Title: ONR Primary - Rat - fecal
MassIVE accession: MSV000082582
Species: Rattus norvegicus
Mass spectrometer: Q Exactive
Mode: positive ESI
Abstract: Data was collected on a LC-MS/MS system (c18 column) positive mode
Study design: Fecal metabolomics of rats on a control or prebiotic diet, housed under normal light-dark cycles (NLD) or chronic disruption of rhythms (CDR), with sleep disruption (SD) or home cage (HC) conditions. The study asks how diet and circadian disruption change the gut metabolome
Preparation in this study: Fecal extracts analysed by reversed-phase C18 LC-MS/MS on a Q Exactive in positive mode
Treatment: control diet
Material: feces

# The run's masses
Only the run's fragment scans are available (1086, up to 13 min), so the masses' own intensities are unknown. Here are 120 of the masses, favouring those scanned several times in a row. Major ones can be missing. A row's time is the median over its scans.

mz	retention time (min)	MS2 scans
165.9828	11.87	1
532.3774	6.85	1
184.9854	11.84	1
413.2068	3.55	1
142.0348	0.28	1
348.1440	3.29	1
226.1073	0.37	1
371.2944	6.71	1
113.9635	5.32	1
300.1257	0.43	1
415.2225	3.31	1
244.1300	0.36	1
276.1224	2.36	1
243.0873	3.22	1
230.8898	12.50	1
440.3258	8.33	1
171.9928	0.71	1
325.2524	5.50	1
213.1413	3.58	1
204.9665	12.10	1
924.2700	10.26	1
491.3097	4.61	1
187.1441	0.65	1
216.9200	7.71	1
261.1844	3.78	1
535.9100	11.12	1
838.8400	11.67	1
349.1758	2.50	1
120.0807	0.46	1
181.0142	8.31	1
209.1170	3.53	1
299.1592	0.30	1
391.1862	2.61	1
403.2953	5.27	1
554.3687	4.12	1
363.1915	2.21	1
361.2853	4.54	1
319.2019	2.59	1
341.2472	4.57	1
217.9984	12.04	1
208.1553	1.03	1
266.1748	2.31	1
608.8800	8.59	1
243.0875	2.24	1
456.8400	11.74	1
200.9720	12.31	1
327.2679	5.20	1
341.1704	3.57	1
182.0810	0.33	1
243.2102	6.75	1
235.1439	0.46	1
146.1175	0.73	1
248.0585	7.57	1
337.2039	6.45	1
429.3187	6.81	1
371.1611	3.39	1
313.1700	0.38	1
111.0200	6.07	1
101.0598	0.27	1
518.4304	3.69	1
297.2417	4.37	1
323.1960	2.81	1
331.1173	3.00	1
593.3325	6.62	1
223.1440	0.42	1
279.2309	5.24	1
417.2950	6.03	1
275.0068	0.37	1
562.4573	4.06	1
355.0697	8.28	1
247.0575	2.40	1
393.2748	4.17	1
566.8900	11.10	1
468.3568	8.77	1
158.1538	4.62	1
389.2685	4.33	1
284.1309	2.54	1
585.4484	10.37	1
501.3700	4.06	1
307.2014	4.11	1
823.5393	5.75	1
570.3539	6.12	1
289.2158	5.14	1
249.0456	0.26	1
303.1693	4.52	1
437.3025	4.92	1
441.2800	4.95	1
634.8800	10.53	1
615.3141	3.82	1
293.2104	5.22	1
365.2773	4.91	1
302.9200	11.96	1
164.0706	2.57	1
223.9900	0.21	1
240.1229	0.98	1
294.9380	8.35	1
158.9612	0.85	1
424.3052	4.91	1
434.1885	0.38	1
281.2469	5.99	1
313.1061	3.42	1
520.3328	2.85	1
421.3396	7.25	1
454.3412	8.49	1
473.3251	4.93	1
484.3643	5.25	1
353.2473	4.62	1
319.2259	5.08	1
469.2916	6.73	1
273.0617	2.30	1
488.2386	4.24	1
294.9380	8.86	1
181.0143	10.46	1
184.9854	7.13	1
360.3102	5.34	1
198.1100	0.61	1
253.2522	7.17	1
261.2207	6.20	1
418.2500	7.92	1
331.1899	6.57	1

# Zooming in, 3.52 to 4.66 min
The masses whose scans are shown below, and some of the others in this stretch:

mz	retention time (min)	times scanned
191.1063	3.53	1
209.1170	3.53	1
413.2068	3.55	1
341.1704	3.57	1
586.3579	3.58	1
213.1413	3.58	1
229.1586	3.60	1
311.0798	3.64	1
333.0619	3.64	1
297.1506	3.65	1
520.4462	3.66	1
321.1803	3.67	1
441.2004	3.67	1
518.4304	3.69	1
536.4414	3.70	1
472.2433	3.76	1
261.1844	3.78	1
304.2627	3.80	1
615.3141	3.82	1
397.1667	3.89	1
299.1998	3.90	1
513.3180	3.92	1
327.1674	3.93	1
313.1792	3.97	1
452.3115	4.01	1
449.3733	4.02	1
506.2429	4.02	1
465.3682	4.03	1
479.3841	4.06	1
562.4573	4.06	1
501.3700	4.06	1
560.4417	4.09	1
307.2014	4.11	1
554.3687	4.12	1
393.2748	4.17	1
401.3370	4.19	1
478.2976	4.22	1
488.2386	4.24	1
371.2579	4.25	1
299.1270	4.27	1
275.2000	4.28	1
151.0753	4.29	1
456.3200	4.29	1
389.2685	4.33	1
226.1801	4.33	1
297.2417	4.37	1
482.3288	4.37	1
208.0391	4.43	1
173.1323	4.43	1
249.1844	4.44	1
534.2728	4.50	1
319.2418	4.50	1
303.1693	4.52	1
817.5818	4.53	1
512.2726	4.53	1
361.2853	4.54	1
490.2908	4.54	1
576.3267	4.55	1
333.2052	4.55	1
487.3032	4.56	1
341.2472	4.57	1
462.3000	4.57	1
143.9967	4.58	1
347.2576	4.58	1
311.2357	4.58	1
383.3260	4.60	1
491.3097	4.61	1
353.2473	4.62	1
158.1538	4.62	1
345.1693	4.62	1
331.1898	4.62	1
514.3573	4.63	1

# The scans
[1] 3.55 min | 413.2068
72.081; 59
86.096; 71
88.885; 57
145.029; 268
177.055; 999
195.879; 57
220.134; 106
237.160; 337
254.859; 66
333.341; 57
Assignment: Ion C23H29N2O5+, likely [M+H]+ of C23H28N2O5; structure open. Likely class: Cinnamic acids and derivatives.
Peaks:
- 237.160: C13H21N2O2+
- 220.134: C13H18NO2+
- 177.055: C10H9O3+
- 145.029: C9H5O2+
- 86.096: C5H12N+
- 72.081: C4H10N+
Ranked candidates for C23H28N2O5 [M+H]+:
- COc1cc(C=CC(=O)NCCCCNC(=O)CCc2ccc(O)cc2)ccc1O (in silico) 0.16
- COc1cc(C=CC(=O)N(CCCCN)C(=O)CCc2ccc(O)cc2)ccc1O (in silico) 0.04
- none of these 0.80

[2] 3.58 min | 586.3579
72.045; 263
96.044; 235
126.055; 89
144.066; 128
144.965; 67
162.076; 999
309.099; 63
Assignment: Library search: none. Ranked ion formulas (unconfirmed): C30H52NO10+ 0.82. Under C30H52NO10+: fragments: 162.076 C6H12NO4+, 144.066 C6H10NO3+, 126.055 C6H8NO2+, 96.044 C5H6NO+, 72.045 C3H6NO+.

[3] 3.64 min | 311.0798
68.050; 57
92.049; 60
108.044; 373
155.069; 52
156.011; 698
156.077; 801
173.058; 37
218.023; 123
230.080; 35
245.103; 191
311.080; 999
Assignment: [M+H]+, C12H14N4O4S, COc1cc(NS(=O)(=O)c2ccc(N)cc2)nc(OC)n1, Sulfadimethoxine [level 2] Could also be Sulfadoxine (COc1ncnc(NS(=O)(=O)c2ccc(N)cc2)c1OC). (Benzene and substituted derivatives).
Peaks:
- 311.080: C12H15N4O4S+ (precursor)
- 245.103: C12H13N4O2+ loss of H2O2S
- 218.023: C6H8N3O4S+ loss of C6H7N
- 156.077: C6H10N3O2+
- 156.011: C6H6NO2S+
- 108.044: C6H6NO+
- 92.049: C6H6N+

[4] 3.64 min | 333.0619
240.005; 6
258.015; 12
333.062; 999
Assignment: Appears at about the same time as scan 3, and together they fit one molecule, C12H14N4O4S, as [M+H]+ there and [M+Na]+ here. That would make the ion C12H14N4NaO4S+.

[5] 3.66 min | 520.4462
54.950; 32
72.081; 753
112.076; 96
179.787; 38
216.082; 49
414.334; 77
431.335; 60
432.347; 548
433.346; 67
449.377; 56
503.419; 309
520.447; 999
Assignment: Ion C31H58N3O3+, likely [M+H]+ of C31H57N3O3; structure open. Likely class: Steroids and steroid derivatives.
Peaks:
- 520.447: C31H58N3O3+ (precursor)
- 503.419: C31H55N2O3+ loss of NH3
- 432.347: C27H46NO3+ loss of C4H12N2
- 112.076: C6H10NO+
- 72.081: C4H10N+
Ranked candidates for C31H57N3O3 [M+H]+:
- CC(CCC(=O)NCCCNCCCCN)C1CCC2C3CC(O)C4CC(O)CCC4(C)C3CCC12C (in silico) 0.13
- CC(CCC(=O)NCCCCNCCCN)C1CCC2C3CCC4CC(O)CCC4(C)C3CC(O)C12C (in silico) 0.06
- CC(CCC(=O)NCCCNCCCCN)C1CCC2C3C(O)CC4CC(O)CCC4(C)C3CCC12C (in silico) 0.03
- none of these 0.78

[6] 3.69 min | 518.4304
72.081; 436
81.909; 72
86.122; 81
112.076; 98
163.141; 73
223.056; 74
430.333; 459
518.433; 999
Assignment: Ion C31H56N3O3+, likely [M+H]+ of C31H55N3O3; structure open. Likely class: Steroids and steroid derivatives.
Peaks:
- 518.433: C31H56N3O3+ (precursor)
- 430.333: C27H44NO3+ loss of C4H12N2
- 112.076: C6H10NO+
- 72.081: C4H10N+

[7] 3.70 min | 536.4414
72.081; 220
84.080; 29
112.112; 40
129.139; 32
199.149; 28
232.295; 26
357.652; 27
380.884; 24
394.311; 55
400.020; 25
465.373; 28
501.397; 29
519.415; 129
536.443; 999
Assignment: Composition C31H58N3O4+; not identified further.
Peaks:
- 536.443: C31H58N3O4+ (precursor)
- 519.415: C31H55N2O4+ loss of NH3
- 199.149: C15H19+
- 129.139: C7H17N2+
- 112.112: C7H14N+
- 84.080: C5H10N+
- 72.081: C4H10N+

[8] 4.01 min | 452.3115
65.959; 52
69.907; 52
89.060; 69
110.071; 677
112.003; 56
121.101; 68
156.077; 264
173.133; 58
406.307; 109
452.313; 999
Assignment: Ion C24H42N3O5+, likely [M+H]+ of C24H41N3O5; structure open.
Peaks:
- 452.313: C24H42N3O5+ (precursor)
- 406.307: C23H40N3O3+ loss of CH2O2
- 173.133: C13H17+
- 156.077: C6H10N3O2+
- 121.101: C9H13+
- 112.003: C4H2NO3+
- 110.071: C5H8N3+
Ranked candidates for C24H41N3O5 [M+H]+:
- O=C(O)CCCCCCCCCCCCCCCCC(=O)NC(Cc1cnc[nH]1)C(=O)O (in silico) 0.12
- O=C(CCCCCCCC1OC1CCCCCCCCO)NC(Cc1cnc[nH]1)C(=O)O (in silico) 0.07
- none of these 0.81

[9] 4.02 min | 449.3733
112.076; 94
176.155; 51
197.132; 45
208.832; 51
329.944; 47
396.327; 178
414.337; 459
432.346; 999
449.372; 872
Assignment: Ion C27H49N2O3+, likely [M+H]+ of C27H48N2O3; structure open. Likely class: Steroids and steroid derivatives.
Peaks:
- 449.372: C27H49N2O3+ (precursor)
- 432.346: C27H46NO3+ loss of NH3
- 414.337: C27H44NO2+ loss of H2O + NH3
- 396.327: C27H42NO+ loss of 2 H2O + NH3
- 197.132: C15H17+
- 112.076: C6H10NO+

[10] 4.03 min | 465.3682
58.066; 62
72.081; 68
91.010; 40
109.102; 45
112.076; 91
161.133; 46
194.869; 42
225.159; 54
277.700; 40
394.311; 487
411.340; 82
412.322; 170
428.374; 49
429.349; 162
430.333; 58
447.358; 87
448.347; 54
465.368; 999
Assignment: [M+H]+ of C27H48N2O4; probably 1,3-diaminopropane-CA, CC(CCC(=O)NCCCN)C1CCC2C3C(O)CC4CC(O)CCC4(C)C3CC(O)C12C or a near isomer. Likely class: Steroids and steroid derivatives.
Peaks:
- 465.368: C27H49N2O4+ (precursor)
- 447.358: C27H47N2O3+ loss of H2O
- 430.333: C27H44NO3+ loss of H2O + NH3
- 429.349: C27H45N2O2+ loss of 2 H2O
- 412.322: C27H42NO2+ loss of 2 H2O + NH3
- 394.311: C27H40NO+
- 225.159: C12H21N2O2+
- 161.133: C12H17+
- 112.076: C6H10NO+
- 109.102: C8H13+
- 72.081: C4H10N+
- 58.066: C3H8N+
Ranked candidates for C27H48N2O4 [M+H]+:
- 1,3-diaminopropane-CA, CC(CCC(=O)NCCCN)C1CCC2C3C(O)CC4CC(O)CCC4(C)C3CC(O)C12C 0.34
- CC(CCC(=O)NCCCN)C1CCC2C3C(O)C(O)C4CC(O)CCC4(C)C3CCC12C (in silico) 0.03
- none of these 0.63

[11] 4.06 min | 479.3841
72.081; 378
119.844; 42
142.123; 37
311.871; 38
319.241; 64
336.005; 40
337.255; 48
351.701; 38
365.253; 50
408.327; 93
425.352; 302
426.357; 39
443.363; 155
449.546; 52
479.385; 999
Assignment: [M+H]+ of C28H50N2O4; probably Putrescine-CA, CC(CCC(=O)NCCCCN)C1CCC2C3C(O)CC4CC(O)CCC4(C)C3CC(O)C12C or a near isomer. Likely class: Steroids and steroid derivatives.
Peaks:
- 479.385: C28H51N2O4+ (precursor)
- 443.363: C28H47N2O2+ loss of 2 H2O
- 425.352: C28H45N2O+ loss of 3 H2O
- 408.327: C28H42NO+
- 142.123: C8H16NO+
- 72.081: C4H10N+
Ranked candidates for C28H50N2O4 [M+H]+:
- Putrescine-CA, CC(CCC(=O)NCCCCN)C1CCC2C3C(O)CC4CC(O)CCC4(C)C3CC(O)C12C 0.23
- CC(CCC(=O)NCCCCN)C1C(O)CC2C3C(O)CC4CC(O)CCC4(C)C3CCC21C (in silico) 0.06
- none of these 0.71

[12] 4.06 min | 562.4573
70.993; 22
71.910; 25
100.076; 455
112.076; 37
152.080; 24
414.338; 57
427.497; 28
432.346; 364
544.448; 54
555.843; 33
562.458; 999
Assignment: Ion C33H60N3O4+, likely [M+H]+ of C33H59N3O4; structure open. Likely class: Steroids and steroid derivatives.
Peaks:
- 562.458: C33H60N3O4+ (precursor)
- 544.448: C33H58N3O3+ loss of H2O
- 432.346: C27H46NO3+
- 414.338: C27H44NO2+
- 112.076: C6H10NO+
- 100.076: C5H10NO+
Ranked candidates for C33H59N3O4 [M+H]+:
- CC(=O)NCCCCNCCCNC(=O)CCC(C)C1CCC2C3CC(O)C4CC(O)CCC4(C)C3CCC12C 0.19
- CC(=O)NCCCCNCCCNC(=O)CCC(C)C1CCC2C3CCC4CC(O)CCC4(C)C3CC(O)C12C 0.16
- N-acetyl-spermidine-CDCA, CC(=O)NCCCCNCCCNC(=O)CCC(C)C1CCC2C3C(O)CC4CC(O)CCC4(C)C3CCC12C 0.09
- none of these 0.56

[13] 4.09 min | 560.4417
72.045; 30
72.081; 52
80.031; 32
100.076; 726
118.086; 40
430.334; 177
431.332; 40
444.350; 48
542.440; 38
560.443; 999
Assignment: Ion C33H58N3O4+, likely [M+H]+ of C33H57N3O4; structure open. Likely class: Steroids and steroid derivatives.
Peaks:
- 560.443: C33H58N3O4+ (precursor)
- 431.332: C31H43O+
- 118.086: C5H12NO2+
- 100.076: C5H10NO+
- 72.081: C4H10N+
- 72.045: C3H6NO+
Ranked candidates for C33H57N3O4 [M+H]+:
- CC(=O)NCCCCNCCCNC(=O)CCC(C)C1CCC2C3C(=O)CC4CC(O)CCC4(C)C3CCC12C (in silico) 0.08
- CC(=O)NCCCCNCCCNC(=O)CCC(C)C1CCC2C3CCC4CC(O)CCC4(C)C3CC(=O)C12C (in silico) 0.05
- CC(=O)NCCCNCCCCNC(=O)CCC(C)C1CCC2C3C(=O)CC4CC(O)CCC4(C)C3CCC12C (in silico) 0.04
- none of these 0.83

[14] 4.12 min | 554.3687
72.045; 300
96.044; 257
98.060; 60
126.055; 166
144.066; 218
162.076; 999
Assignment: Composition C30H52NO8+; not identified further. Likely class: Steroids and steroid derivatives.
Peaks:
- 162.076: C6H12NO4+
- 144.066: C6H10NO3+
- 126.055: C6H8NO2+
- 98.060: C5H8NO+
- 96.044: C5H6NO+
- 72.045: C3H6NO+

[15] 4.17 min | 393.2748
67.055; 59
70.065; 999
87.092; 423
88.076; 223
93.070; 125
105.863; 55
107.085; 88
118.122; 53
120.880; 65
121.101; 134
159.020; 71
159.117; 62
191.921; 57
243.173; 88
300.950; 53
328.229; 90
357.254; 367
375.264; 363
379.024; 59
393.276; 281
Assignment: Ion C22H37N2O4+, likely [M+H]+ of C22H36N2O4; structure open.
Peaks:
- 393.276: C22H37N2O4+ (precursor)
- 375.264: C22H35N2O3+ loss of H2O
- 357.254: C22H33N2O2+ loss of 2 H2O
- 328.229: C21H30NO2+
- 243.173: C17H23O+
- 159.117: C12H15+
- 121.101: C9H13+
- 118.122: C6H16NO+
- 107.085: C8H11+
- 93.070: C7H9+
- 88.076: C4H10NO+
- 87.092: C4H11N2+
- 70.065: C4H8N+
- 67.055: C5H7+

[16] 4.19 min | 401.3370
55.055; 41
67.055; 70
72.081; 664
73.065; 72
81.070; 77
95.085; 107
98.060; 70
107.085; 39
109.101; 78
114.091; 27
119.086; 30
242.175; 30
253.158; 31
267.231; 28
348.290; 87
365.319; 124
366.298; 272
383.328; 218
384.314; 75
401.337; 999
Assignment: Ion C22H45N2O4+, likely [M+H]+ of C22H44N2O4; structure open.
Peaks:
- 401.337: C22H45N2O4+ (precursor)
- 383.328: C22H43N2O3+ loss of H2O
- 348.290: C22H38NO2+ loss of 2 H2O + NH3
- 267.231: C17H31O2+
- 242.175: C13H24NO3+
- 119.086: C9H11+
- 114.091: C6H12NO+
- 109.101: C8H13+
- 107.085: C8H11+
- 98.060: C5H8NO+
- 95.085: C7H11+
- 81.070: C6H9+
- 73.065: C4H9O+
- 72.081: C4H10N+
- 67.055: C5H7+
- 55.055: C4H7+

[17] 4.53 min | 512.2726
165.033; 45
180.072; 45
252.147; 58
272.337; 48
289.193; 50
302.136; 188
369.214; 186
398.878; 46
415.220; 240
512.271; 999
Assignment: Ion C26H39N3NaO6+, likely [M+Na]+ of C26H39N3O6; structure open. Likely class: Carboxylic acids and derivatives. A better scan would help confirm this.
Peaks:
- 512.271: C26H39N3NaO6+ (precursor)
- 415.220: C21H32N2NaO5+ loss of C5H7NO
- 369.214: C20H30N2NaO3+
- 252.147: C14H19N3Na+

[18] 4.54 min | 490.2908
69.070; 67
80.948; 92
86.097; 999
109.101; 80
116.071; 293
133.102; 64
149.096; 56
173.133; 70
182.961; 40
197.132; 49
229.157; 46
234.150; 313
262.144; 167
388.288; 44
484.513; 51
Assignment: Comes out with scan 17, and together they fit one molecule, C26H39N3O6, as [M+Na]+ there and [M+H]+ here. So this ion is probably C26H40N3O6+.
Peaks:
- 262.144: C15H20NO3+
- 234.150: C14H20NO2+
- 197.132: C15H17+
- 173.133: C13H17+
- 149.096: C10H13O+
- 133.102: C10H13+
- 116.071: C5H10NO2+
- 109.101: C8H13+
- 86.097: C5H12N+
- 69.070: C5H9+

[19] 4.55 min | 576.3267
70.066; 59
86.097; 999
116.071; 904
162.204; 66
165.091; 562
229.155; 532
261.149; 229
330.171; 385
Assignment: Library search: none. Ranked ion formulas (unconfirmed): C30H46N3O8+ 0.16. Fragments with one fitting formula: 116.071 C5H10NO2+, 86.097 C5H12N+, 70.066 C4H8N+.

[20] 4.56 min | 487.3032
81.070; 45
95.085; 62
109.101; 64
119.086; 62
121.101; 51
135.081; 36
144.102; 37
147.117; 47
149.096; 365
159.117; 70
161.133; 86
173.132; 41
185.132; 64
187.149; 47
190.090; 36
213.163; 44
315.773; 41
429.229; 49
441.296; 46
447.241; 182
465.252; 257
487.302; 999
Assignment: Ion C27H44NaO6+, likely [M+Na]+ of C27H44O6; structure open. A better scan would help confirm this.
Peaks:
- 487.302: C27H44NaO6+ (precursor)
- 441.296: C26H42NaO4+ loss of CH2O2
- 213.163: C16H21+
- 187.149: C14H19+
- 185.132: C14H17+
- 173.132: C13H17+
- 161.133: C12H17+
- 159.117: C12H15+
- 149.096: C10H13O+
- 147.117: C11H15+
- 135.081: C9H11O+
- 121.101: C9H13+
- 119.086: C9H11+
- 109.101: C8H13+
- 95.085: C7H11+
- 81.070: C6H9+
Ranked candidates for C27H44O6 [M+Na]+:
- Ecdysone, CC(C(O)CCC(C)(C)O)C1CCC2(O)C3=CC(=O)C4CC(O)C(O)CC4(C)C3CCC12C 0.12
- CC(C)(O)CCC(O)C(C)(O)C1CCC2C3=CC(=O)C4CC(O)C(O)CC4(C)C3CCC21C 0.09
- Ponasterone A, CC(C)CCC(O)C(C)(O)C1CCC2(O)C3=CC(=O)C4CC(O)C(O)CC4(C)C3CCC12C 0.04
- Alliogenin, CC1CCC2(OC1)OC1CC3C4CC(O)C5(O)CC(O)C(O)CC5(C)C4CCC3(C)C1C2C 0.03
- none of these 0.72

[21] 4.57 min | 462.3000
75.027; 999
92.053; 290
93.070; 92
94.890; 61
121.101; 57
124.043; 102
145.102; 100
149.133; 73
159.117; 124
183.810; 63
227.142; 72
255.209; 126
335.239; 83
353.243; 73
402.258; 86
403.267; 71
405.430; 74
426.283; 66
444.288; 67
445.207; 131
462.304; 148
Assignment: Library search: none. Formula: undetermined. Fragments with one fitting formula: 159.117 C12H15+, 149.133 C11H17+, 145.102 C11H13+, 121.101 C9H13+, 93.070 C7H9+.

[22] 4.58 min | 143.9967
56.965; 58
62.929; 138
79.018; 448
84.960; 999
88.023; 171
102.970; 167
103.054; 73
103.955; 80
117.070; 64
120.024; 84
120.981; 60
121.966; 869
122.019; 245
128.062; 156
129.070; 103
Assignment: Likely inorganic or metal-containing ion. A better scan would help confirm this.

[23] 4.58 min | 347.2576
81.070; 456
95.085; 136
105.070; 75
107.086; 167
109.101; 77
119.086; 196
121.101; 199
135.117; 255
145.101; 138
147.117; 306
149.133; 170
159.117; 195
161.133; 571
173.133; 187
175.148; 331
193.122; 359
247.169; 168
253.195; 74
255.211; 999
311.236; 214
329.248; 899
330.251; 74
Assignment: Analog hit: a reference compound | CC(C(O)CC(=O)O)C1CCC2C3C(O)CC4CC(O)CCC4(C)C3CCC12C | [M+H-2H2O]+ | delta -26.0157 | -C2H2. Ion formula C22H35O3+. The link is tentative.
Peaks:
- 329.248: C22H33O2+ loss of H2O
- 311.236: C22H31O+ loss of 2 H2O
- 255.211: C19H27+ loss of C3H8O3
- 247.169: C16H23O2+
- 193.122: C12H17O2+
- 175.148: C13H19+
- 173.133: C13H17+
- 161.133: C12H17+
- 159.117: C12H15+
- 149.133: C11H17+
- 147.117: C11H15+
- 145.101: C11H13+
- 135.117: C10H15+
- 121.101: C9H13+
- 119.086: C9H11+
- 109.101: C8H13+
- 107.086: C8H11+
- 105.070: C8H9+
- 95.085: C7H11+
- 81.070: C6H9+

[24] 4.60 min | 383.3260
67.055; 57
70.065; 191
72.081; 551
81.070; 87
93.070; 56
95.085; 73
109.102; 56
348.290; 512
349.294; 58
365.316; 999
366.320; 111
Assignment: Ion C22H43N2O3+, likely [M+H]+ of C22H42N2O3; structure open.
Peaks:
- 365.316: C22H41N2O2+ loss of H2O
- 348.290: C22H38NO2+ loss of H2O + NH3
- 109.102: C8H13+
- 95.085: C7H11+
- 93.070: C7H9+
- 81.070: C6H9+
- 72.081: C4H10N+
- 70.065: C4H8N+
- 67.055: C5H7+

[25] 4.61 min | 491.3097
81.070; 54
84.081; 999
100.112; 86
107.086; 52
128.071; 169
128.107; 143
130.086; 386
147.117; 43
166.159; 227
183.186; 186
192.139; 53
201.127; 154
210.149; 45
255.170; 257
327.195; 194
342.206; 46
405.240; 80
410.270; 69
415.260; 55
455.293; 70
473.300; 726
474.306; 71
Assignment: Tentative composition C27H43N2O6+.
Peaks:
- 473.300: C27H41N2O5+ loss of H2O
- 455.293: C27H39N2O4+ loss of 2 H2O
- 415.260: C24H35N2O4+ loss of C3H8O2
- 410.270: C26H36NO3+
- 405.240: C22H33N2O5+ loss of C5H10O
- 342.206: C21H28NO3+
- 327.195: C21H27O3+
- 255.170: C13H23N2O3+
- 210.149: C12H20NO2+
- 201.127: C14H17O+
- 192.139: C12H18NO+
- 183.186: C11H23N2+
- 166.159: C11H20N+
- 147.117: C11H15+
- 130.086: C6H12NO2+
- 128.107: C7H14NO+
- 128.071: C6H10NO2+
- 107.086: C8H11+
- 100.112: C6H14N+
- 84.081: C5H10N+
- 81.070: C6H9+

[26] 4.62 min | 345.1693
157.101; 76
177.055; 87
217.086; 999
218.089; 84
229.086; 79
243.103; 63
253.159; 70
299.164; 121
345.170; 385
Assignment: Composition C20H25O5+; not identified further. Likely class: Prenol lipids.
Peaks:
- 345.170: C20H25O5+ (precursor)
- 299.164: C19H23O3+ loss of CH2O2
- 253.159: C18H21O+ loss of C2H4O4
- 243.103: C15H15O3+
- 229.086: C14H13O3+
- 217.086: C13H13O3+
- 177.055: C10H9O3+
- 157.101: C12H13+

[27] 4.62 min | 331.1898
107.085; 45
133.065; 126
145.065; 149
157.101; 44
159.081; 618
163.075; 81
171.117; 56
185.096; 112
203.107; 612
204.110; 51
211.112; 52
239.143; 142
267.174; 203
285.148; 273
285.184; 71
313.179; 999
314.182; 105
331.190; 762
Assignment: Composition C20H27O4+; not identified further. Likely class: Prenol lipids.
Peaks:
- 331.190: C20H27O4+ (precursor)
- 313.179: C20H25O3+ loss of H2O
- 285.184: C19H25O2+ loss of CH2O2
- 285.148: C18H21O3+ loss of C2H6O
- 267.174: C19H23O+ loss of CH2O2 + H2O
- 239.143: C17H19O+ loss of C3H8O3
- 211.112: C15H15O+
- 203.107: C13H15O2+
- 185.096: C13H13O+
- 171.117: C13H15+
- 163.075: C10H11O2+
- 159.081: C11H11O+
- 157.101: C12H13+
- 145.065: C10H9O+
- 133.065: C9H9O+
- 107.085: C8H11+

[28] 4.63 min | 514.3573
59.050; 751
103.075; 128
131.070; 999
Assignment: Ion C24H52NO10+, likely [M+NH4]+ of C24H48O10; structure open.
Peaks:
- 131.070: C6H11O3+
- 103.075: C5H11O2+
- 59.050: C3H7O+
Ranked candidates for C24H48O10 [M+NH4]+:
- CC(O)COC(C)COC(C)COC(C)COC(C)COC(C)COC(C)COC(C)C(=O)O (in silico) 0.16
- CC(O)COC(C)COC(C)COC(C)C(=O)OC(C)COC(C)COC(C)COC(C)CO 0.08
- CC(O)COC(C)COC(C)COC(C)COC(C)COC(C)COC(C)COCCC(=O)O 0.04
- none of these 0.72

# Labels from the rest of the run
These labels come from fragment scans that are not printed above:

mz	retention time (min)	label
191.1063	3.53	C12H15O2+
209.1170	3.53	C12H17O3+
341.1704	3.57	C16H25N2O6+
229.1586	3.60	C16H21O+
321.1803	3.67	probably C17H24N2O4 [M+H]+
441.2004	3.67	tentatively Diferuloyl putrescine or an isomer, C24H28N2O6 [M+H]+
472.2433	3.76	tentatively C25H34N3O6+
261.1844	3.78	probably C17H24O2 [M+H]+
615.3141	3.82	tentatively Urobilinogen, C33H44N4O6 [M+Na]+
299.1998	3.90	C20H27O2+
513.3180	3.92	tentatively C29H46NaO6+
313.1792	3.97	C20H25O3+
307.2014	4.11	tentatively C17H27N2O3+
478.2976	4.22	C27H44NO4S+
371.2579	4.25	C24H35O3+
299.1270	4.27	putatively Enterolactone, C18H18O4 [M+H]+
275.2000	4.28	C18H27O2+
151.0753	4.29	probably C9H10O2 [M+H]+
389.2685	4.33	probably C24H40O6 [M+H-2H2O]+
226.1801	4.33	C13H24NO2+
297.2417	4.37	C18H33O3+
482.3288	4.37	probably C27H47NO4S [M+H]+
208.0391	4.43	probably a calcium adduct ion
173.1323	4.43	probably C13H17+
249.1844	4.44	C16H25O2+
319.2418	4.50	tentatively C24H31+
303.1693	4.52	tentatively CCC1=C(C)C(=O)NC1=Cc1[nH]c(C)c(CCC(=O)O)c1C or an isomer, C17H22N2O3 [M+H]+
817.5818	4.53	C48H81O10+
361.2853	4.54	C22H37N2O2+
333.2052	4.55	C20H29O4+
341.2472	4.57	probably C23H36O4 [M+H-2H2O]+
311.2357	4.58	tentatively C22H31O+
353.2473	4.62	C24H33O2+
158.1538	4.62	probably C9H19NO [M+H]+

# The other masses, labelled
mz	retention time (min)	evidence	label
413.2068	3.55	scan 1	probably C23H28N2O5 [M+H]+
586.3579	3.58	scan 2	not assigned
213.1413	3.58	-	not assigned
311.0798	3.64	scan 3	putatively Sulfadimethoxine or an isomer, C12H14N4O4S [M+H]+, often an added standard
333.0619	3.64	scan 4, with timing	probably [M+Na]+ of the molecule that gives 311.0798 (putatively Sulfadimethoxine or an isomer), often an added standard
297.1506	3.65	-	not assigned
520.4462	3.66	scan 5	probably C31H57N3O3 [M+H]+
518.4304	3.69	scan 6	probably C31H55N3O3 [M+H]+
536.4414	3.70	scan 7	C31H58N3O4+
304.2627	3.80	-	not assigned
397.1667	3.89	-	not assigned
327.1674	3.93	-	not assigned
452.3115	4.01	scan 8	probably C24H41N3O5 [M+H]+
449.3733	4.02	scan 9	probably C27H48N2O3 [M+H]+
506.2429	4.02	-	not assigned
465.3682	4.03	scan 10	likely 1,3-diaminopropane-CA or an isomer, C27H48N2O4 [M+H]+
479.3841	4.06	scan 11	likely Putrescine-CA or an isomer, C28H50N2O4 [M+H]+
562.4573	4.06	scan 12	probably C33H59N3O4 [M+H]+
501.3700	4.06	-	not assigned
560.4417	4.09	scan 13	probably C33H57N3O4 [M+H]+
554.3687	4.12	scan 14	C30H52NO8+
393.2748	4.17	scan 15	probably C22H36N2O4 [M+H]+
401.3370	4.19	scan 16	probably C22H44N2O4 [M+H]+
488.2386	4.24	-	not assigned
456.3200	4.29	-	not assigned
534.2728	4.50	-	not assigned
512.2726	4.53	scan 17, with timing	probably [M+Na]+ of the molecule that gives 490.2908 (C26H39N3O6)
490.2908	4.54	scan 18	probably C26H39N3O6 [M+H]+
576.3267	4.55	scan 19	not assigned
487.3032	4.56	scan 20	probably C27H44O6 [M+Na]+
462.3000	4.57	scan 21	not assigned
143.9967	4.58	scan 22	probably an inorganic or metal-containing ion
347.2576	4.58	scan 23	C22H35O3+
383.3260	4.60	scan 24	probably C22H42N2O3 [M+H]+
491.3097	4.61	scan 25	tentatively C27H43N2O6+
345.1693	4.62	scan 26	C20H25O5+
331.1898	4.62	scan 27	C20H27O4+
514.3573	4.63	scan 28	probably C24H48O10 [M+NH4]+

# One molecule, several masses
- At 3.64 min, 2 masses probably come from one molecule, putatively Sulfadimethoxine or an isomer (C12H14N4O4S), often an added standard: 311.0798 [M+H]+ and 333.0619 [M+Na]+.
- At 4.54 min, 2 masses probably come from one molecule, C26H39N3O6: 490.2908 [M+H]+ and 512.2726 [M+Na]+.